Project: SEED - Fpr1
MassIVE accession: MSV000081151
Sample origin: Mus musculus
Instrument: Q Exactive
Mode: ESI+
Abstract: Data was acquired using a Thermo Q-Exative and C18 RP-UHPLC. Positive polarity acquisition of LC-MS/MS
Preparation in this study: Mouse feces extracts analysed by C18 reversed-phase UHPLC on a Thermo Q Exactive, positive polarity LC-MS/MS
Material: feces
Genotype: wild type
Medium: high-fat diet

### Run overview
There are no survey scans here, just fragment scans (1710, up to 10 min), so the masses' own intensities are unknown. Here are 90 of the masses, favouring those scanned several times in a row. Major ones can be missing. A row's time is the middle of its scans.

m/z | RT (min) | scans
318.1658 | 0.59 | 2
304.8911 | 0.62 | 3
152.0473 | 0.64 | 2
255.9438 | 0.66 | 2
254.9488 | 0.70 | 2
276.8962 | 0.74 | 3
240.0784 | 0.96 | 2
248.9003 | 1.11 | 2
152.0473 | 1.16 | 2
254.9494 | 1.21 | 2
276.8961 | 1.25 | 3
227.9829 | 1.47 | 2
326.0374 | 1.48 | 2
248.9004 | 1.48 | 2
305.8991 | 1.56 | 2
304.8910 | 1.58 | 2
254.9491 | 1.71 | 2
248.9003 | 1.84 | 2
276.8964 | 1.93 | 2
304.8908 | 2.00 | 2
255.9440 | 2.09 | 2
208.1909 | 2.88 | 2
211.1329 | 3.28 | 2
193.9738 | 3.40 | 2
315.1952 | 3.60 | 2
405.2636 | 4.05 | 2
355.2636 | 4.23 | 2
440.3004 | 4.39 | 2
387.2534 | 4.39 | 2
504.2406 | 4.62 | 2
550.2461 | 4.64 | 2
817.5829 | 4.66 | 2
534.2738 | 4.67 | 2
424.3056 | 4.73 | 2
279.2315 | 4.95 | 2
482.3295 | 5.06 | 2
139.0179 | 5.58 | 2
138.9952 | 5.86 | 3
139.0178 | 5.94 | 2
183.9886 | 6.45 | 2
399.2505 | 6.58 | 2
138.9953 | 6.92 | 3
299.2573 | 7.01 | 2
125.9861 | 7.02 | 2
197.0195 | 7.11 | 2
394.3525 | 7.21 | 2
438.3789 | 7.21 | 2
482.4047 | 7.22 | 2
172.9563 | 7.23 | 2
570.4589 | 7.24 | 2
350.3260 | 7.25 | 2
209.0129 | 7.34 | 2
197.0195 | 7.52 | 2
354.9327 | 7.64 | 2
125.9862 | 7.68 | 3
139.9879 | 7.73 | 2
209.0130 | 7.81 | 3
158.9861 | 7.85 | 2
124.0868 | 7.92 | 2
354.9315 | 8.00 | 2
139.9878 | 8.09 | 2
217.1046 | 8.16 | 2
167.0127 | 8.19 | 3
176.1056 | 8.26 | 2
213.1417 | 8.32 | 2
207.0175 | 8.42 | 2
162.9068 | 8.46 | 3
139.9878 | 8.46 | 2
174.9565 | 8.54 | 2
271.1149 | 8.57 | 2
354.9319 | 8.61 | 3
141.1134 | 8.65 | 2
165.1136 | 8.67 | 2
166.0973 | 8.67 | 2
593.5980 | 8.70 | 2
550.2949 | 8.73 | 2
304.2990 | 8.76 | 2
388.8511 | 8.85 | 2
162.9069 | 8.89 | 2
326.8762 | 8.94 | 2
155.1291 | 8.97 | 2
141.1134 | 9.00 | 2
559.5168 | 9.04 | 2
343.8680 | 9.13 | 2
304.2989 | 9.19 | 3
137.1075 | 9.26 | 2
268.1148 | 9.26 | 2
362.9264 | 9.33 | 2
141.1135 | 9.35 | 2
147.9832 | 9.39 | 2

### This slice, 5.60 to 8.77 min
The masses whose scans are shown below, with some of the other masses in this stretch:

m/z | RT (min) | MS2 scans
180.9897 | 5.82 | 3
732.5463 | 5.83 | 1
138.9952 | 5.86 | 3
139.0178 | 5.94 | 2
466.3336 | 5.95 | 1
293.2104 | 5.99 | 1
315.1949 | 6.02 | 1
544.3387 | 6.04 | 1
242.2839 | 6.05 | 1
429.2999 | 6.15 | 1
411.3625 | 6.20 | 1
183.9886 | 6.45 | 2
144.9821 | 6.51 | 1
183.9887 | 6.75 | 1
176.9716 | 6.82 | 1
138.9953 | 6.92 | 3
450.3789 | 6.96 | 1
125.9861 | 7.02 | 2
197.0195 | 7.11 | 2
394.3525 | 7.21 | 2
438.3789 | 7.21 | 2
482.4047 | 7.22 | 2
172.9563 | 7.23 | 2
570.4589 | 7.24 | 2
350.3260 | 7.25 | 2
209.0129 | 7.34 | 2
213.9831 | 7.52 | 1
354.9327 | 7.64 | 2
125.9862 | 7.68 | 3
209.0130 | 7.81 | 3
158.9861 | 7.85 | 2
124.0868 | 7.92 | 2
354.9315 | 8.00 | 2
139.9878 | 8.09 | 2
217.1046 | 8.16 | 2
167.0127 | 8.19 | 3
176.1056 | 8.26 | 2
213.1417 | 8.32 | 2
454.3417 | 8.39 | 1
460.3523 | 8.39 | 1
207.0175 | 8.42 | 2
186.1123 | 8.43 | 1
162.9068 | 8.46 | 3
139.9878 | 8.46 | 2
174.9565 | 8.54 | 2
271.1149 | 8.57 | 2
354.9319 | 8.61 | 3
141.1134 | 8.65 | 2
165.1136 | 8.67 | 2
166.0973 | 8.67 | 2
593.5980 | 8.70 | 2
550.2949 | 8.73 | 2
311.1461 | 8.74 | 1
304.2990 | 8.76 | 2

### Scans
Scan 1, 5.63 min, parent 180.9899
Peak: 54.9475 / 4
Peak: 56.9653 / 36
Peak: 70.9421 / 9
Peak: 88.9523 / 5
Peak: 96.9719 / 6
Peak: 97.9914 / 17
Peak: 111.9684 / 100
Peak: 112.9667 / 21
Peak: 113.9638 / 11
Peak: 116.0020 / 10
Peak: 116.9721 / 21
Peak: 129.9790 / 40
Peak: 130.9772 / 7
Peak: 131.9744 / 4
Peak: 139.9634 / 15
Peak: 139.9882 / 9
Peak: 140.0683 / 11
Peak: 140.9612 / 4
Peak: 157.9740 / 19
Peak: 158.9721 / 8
Reads as inorganic or metal-containing ion.

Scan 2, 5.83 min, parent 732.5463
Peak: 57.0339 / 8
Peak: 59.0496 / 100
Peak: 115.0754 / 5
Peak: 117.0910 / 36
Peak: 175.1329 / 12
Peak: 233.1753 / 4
PPG (12), CC(O)COC(C)COC(C)COC(C)COC(C)COC(C)COC(C)COC(C)COC(C)COC(C)COC(C)COC(C)CO; C36H74O13, [M+NH4]+. No standard was run. Class: Organooxygen compounds.
Ranked candidates for C36H74O13 [M+NH4]+: 0.95 PPG (12), CC(O)COC(C)COC(C)COC(C)COC(C)COC(C)COC(C)COC(C)COC(C)COC(C)COC(C)COC(C)CO; 0.05 other
Peak formulas, by exact mass: 57.0339 C3H5O+; 59.0496 C3H7O+; 115.0754 C6H11O2+; 117.0910 C6H13O2+; 175.1329 C9H19O3+

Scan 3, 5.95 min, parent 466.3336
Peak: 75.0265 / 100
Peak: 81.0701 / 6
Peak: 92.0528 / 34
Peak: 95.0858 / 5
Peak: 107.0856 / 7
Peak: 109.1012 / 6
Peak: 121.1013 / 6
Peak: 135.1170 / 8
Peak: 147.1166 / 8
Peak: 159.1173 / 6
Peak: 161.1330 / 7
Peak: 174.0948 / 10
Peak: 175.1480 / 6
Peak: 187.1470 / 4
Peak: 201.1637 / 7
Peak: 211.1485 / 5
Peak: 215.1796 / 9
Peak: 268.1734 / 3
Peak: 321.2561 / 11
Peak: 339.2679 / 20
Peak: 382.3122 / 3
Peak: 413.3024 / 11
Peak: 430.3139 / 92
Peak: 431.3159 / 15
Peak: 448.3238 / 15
Ion C27H48NO3S+, likely [M+H]+ of C27H47NO3S; structure open. Class: Steroids and steroid derivatives.
Ranked candidates for C27H47NO3S [M+H]+: 0.43 CSCCNC(=O)CCC(C)C1CCC2C3CCC4CC(O)CCC4(C)C3CC(O)C12C; 0.19 CSCCNC(=O)CCC(C)C1CCC2C3C(O)CC4CC(O)CCC4(C)C3CCC12C; 0.38 other
Peak formulas, by exact mass: 75.0265 C3H7S+; 81.0701 C6H9+; 92.0528 C3H10NS+; 95.0858 C7H11+; 107.0856 C8H11+; 109.1012 C8H13+; 121.1013 C9H13+; 135.1170 C10H15+; 147.1166 C11H15+; 159.1173 C12H15+; 161.1330 C12H17+; 174.0948 C8H16NOS+; 175.1480 C13H19+; 201.1637 C15H21+; 211.1485 C16H19+; 215.1796 C16H23+; 339.2679 C24H35O+; 430.3139 C27H44NOS+; 448.3238 C27H46NO2S+

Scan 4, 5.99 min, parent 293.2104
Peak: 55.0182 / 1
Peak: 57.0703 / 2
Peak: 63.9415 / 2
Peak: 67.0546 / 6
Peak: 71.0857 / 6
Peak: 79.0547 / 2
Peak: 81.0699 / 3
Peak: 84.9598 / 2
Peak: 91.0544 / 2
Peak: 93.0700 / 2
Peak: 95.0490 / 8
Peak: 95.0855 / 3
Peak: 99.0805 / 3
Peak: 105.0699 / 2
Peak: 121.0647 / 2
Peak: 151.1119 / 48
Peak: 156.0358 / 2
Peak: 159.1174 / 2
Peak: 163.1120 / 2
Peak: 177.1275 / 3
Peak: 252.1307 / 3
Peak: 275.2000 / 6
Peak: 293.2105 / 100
Composition C18H29O3+; not identified further.
Peak formulas, by exact mass: 57.0703 C4H9+; 67.0546 C5H7+; 71.0857 C5H11+; 81.0699 C6H9+; 95.0490 C6H7O+; 95.0855 C7H11+; 99.0805 C6H11O+; 121.0647 C8H9O+; 151.1119 C10H15O+; 159.1174 C12H15+; 163.1120 C11H15O+; 177.1275 C12H17O+; 275.2000 C18H27O2+; 293.2105 C18H29O3+ precursor

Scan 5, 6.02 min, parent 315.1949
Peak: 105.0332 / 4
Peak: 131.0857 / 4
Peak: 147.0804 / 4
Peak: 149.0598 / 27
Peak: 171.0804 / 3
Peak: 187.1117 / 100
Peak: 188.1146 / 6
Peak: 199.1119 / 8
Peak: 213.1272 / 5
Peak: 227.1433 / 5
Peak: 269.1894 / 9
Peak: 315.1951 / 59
Level 2: 1,4a-dimethyl-9-oxo-7-propan-2-yl-3,4,10,10a-tetrahydro-2H-phenanthrene-1-carboxylic acid | C20H26O3 | [M+H]+ | CC(C)c1ccc2c(c1)C(=O)CC1C(C)(C(=O)O)CCCC21C. (Lipids and lipid-like molecules > Prenol lipids).
Peak formulas, by exact mass: 131.0857 C10H11+; 147.0804 C10H11O+; 171.0804 C12H11O+; 187.1117 C13H15O+; 199.1119 C14H15O+; 213.1272 C15H17O+; 227.1433 C16H19O+; 269.1894 C19H25O+; 315.1951 C20H27O3+ precursor

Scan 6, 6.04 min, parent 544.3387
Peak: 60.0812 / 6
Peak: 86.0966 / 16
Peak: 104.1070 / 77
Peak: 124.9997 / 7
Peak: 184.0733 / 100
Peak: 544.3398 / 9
LPC 20:4, C28H50NO7P, [M+H]+; lysophosphatidylcholine by its class-specific fragments.
Peak formulas, by exact mass: 60.0812 C3H10N+; 86.0966 C5H12N+; 104.1070 C5H14NO+; 124.9997 C2H6O4P+; 184.0733 C5H15NO4P+; 544.3398 C28H51NO7P+ precursor

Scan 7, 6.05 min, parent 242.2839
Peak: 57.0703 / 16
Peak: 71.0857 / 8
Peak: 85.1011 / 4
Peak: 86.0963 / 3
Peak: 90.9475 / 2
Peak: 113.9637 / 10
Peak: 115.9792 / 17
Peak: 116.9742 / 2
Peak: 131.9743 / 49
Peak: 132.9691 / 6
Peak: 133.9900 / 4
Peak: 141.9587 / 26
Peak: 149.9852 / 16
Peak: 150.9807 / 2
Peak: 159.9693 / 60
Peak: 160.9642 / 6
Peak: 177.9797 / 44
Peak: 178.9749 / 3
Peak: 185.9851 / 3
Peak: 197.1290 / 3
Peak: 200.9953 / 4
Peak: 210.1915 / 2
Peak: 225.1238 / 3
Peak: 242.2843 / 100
Composition C16H36N+; not identified further. Some main peaks are unassigned, so the spectrum may be mixed.

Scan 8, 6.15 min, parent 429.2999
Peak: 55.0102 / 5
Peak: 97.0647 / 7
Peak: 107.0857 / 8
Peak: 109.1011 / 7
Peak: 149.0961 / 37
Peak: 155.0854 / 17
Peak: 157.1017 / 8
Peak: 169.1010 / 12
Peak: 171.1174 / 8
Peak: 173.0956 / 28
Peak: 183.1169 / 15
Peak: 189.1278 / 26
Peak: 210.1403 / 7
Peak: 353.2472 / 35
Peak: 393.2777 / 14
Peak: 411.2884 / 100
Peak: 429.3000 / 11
Composition C27H41O4+; not identified further.
Peak formulas, by exact mass: 97.0647 C6H9O+; 107.0857 C8H11+; 109.1011 C8H13+; 149.0961 C10H13O+; 155.0854 C12H11+; 157.1017 C12H13+; 169.1010 C13H13+; 171.1174 C13H15+; 173.0956 C12H13O+; 183.1169 C14H15+; 189.1278 C13H17O+; 353.2472 C24H33O2+; 393.2777 C27H37O2+; 411.2884 C27H39O3+; 429.3000 C27H41O4+ precursor

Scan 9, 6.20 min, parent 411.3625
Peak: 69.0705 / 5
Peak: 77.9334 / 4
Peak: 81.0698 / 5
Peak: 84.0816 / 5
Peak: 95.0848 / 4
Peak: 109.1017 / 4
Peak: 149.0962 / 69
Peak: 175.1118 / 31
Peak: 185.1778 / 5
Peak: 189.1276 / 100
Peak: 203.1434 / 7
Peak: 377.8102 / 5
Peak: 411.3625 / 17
Composition C29H47O+; not identified further.
Peak formulas, by exact mass: 69.0705 C5H9+; 81.0698 C6H9+; 95.0848 C7H11+; 149.0962 C10H13O+; 175.1118 C12H15O+; 189.1276 C13H17O+; 203.1434 C14H19O+; 411.3625 C29H47O+ precursor

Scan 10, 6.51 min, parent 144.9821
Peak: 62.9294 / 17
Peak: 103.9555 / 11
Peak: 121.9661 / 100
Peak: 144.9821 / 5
Reads as inorganic or metal-containing ion.

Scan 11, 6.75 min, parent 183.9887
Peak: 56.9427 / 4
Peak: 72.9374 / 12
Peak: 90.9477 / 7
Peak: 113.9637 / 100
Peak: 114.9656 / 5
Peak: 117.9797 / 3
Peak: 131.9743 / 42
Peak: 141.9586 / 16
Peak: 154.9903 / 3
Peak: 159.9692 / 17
Reads as inorganic or metal-containing ion.

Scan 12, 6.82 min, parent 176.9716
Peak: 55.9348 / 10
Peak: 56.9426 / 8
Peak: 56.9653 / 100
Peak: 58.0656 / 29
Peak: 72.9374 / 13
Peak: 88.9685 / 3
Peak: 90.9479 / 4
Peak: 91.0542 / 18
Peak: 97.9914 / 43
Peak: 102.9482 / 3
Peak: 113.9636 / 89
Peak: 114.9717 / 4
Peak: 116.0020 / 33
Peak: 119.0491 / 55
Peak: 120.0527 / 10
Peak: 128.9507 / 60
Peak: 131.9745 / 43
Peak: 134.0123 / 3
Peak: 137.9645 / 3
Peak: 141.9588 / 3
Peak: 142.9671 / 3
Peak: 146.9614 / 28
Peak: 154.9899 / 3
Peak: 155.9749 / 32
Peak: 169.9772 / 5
Reads as inorganic or metal-containing ion. A better scan would help confirm this.

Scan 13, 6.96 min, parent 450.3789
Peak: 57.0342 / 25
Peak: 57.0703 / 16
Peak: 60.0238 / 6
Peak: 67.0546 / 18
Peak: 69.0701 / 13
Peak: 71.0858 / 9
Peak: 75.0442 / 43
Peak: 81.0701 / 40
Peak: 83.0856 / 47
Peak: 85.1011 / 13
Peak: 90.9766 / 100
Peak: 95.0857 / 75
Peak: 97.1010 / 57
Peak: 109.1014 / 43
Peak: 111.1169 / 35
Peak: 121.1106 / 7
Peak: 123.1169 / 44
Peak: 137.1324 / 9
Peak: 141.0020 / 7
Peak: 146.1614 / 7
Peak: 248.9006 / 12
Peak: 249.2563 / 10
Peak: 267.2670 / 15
Ion C24H52NO6+, likely [M+NH4]+ of C24H48O6; structure open.
Peak formulas, by exact mass: 57.0342 C3H5O+; 57.0703 C4H9+; 67.0546 C5H7+; 69.0701 C5H9+; 71.0858 C5H11+; 75.0442 C3H7O2+; 81.0701 C6H9+; 83.0856 C6H11+; 85.1011 C6H13+; 95.0857 C7H11+; 97.1010 C7H13+; 109.1014 C8H13+; 111.1169 C8H15+; 123.1169 C9H15+; 137.1324 C10H17+

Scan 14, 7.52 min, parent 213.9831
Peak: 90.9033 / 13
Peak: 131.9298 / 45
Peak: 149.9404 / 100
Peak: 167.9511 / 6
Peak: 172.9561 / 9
Reads as inorganic or metal-containing ion.

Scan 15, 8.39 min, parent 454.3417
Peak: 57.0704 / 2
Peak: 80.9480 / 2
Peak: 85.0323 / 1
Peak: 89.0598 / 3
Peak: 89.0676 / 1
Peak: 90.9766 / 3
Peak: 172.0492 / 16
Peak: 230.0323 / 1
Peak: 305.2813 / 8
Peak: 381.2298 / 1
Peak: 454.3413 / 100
No annotation.

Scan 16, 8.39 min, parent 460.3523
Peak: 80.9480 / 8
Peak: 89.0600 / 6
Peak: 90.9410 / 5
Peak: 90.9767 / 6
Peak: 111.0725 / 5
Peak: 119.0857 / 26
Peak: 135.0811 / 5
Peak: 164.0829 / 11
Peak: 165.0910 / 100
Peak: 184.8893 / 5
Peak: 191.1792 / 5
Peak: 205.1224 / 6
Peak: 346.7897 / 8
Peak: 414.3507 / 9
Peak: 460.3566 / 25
Candidate ion formulas, none certain: C27H46N3O3+ 0.40.

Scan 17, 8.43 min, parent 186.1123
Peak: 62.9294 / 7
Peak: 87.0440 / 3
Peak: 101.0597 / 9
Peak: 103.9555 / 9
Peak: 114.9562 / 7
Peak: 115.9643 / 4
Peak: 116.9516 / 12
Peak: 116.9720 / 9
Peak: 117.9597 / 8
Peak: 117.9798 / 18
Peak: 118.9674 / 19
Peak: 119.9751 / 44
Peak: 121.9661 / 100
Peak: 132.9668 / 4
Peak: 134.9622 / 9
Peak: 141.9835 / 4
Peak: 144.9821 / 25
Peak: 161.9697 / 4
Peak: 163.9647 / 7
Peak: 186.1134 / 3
Reads as inorganic or metal-containing ion.

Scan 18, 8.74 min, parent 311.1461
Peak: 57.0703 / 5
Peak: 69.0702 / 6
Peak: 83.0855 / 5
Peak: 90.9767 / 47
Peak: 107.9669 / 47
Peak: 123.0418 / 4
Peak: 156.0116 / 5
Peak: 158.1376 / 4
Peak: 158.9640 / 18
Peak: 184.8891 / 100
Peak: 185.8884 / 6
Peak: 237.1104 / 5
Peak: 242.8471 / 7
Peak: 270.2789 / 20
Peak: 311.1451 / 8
Ion formula probably C14H24NaO6+. This spectrum alone may not be enough to confirm it. Some main peaks are unassigned, so the spectrum may be mixed.

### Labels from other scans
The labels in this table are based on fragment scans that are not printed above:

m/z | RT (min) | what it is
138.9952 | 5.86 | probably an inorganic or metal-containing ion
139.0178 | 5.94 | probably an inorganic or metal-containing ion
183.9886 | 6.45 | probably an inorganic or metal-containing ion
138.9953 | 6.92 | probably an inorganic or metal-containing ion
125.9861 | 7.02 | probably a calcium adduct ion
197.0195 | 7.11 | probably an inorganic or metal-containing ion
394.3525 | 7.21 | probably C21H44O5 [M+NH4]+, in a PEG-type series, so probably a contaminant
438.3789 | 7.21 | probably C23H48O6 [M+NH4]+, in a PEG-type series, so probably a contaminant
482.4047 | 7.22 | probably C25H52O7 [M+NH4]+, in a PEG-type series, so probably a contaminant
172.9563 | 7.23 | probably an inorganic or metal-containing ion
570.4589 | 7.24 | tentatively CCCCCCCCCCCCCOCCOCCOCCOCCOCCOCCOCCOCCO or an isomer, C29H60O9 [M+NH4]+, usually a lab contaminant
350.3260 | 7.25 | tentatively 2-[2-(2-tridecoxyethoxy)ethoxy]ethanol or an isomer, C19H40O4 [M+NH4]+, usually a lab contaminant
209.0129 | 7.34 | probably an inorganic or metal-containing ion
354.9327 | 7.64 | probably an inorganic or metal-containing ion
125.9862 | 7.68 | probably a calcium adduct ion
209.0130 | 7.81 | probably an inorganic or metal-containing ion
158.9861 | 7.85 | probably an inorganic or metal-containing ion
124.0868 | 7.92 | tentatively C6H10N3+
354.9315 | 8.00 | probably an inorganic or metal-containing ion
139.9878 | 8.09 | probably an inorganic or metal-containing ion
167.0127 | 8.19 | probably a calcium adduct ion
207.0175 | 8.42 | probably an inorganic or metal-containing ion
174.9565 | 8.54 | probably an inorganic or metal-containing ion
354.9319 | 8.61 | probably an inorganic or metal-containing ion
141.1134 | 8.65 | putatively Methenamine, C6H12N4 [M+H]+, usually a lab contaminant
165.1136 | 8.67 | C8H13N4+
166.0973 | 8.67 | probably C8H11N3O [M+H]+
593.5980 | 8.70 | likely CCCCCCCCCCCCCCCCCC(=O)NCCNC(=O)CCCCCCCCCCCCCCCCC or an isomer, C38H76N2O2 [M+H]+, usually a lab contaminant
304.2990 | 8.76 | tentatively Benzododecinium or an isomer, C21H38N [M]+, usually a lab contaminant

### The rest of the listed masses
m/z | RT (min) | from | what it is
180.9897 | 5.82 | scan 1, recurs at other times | probably an inorganic or metal-containing ion (perhaps background, or a peak's tail)
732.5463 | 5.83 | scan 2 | PPG (12), C36H74O13 [M+NH4]+, usually a lab contaminant
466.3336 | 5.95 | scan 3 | probably C27H47NO3S [M+H]+
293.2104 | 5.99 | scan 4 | C18H29O3+
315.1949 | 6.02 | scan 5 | putatively 1,4a-dimethyl-9-oxo-7-propan-2-yl-3,4,10,10a-tetrahydro-2H-phenanthrene-1-carboxylic acid, C20H26O3 [M+H]+
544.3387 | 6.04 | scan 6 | LPC 20:4, C28H50NO7P [M+H]+
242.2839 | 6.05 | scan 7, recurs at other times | probably C16H36N+ (the spectrum may be mixed) (perhaps background, or a peak's tail)
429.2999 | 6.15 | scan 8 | C27H41O4+
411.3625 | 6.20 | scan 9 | C29H47O+
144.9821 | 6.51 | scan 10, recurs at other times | probably an inorganic or metal-containing ion (perhaps background, or a peak's tail)
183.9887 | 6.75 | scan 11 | probably an inorganic or metal-containing ion
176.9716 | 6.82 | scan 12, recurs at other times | probably an inorganic or metal-containing ion (perhaps background, or a peak's tail)
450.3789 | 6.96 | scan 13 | probably C24H48O6 [M+NH4]+
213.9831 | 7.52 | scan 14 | probably an inorganic or metal-containing ion
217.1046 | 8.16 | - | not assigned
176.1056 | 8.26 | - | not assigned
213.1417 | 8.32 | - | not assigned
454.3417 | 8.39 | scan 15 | not assigned
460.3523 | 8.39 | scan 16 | not assigned
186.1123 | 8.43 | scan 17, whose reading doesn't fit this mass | not assigned
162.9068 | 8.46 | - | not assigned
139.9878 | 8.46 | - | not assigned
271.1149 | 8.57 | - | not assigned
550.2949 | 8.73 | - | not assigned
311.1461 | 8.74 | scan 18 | tentatively C14H24NaO6+ (the spectrum may be mixed)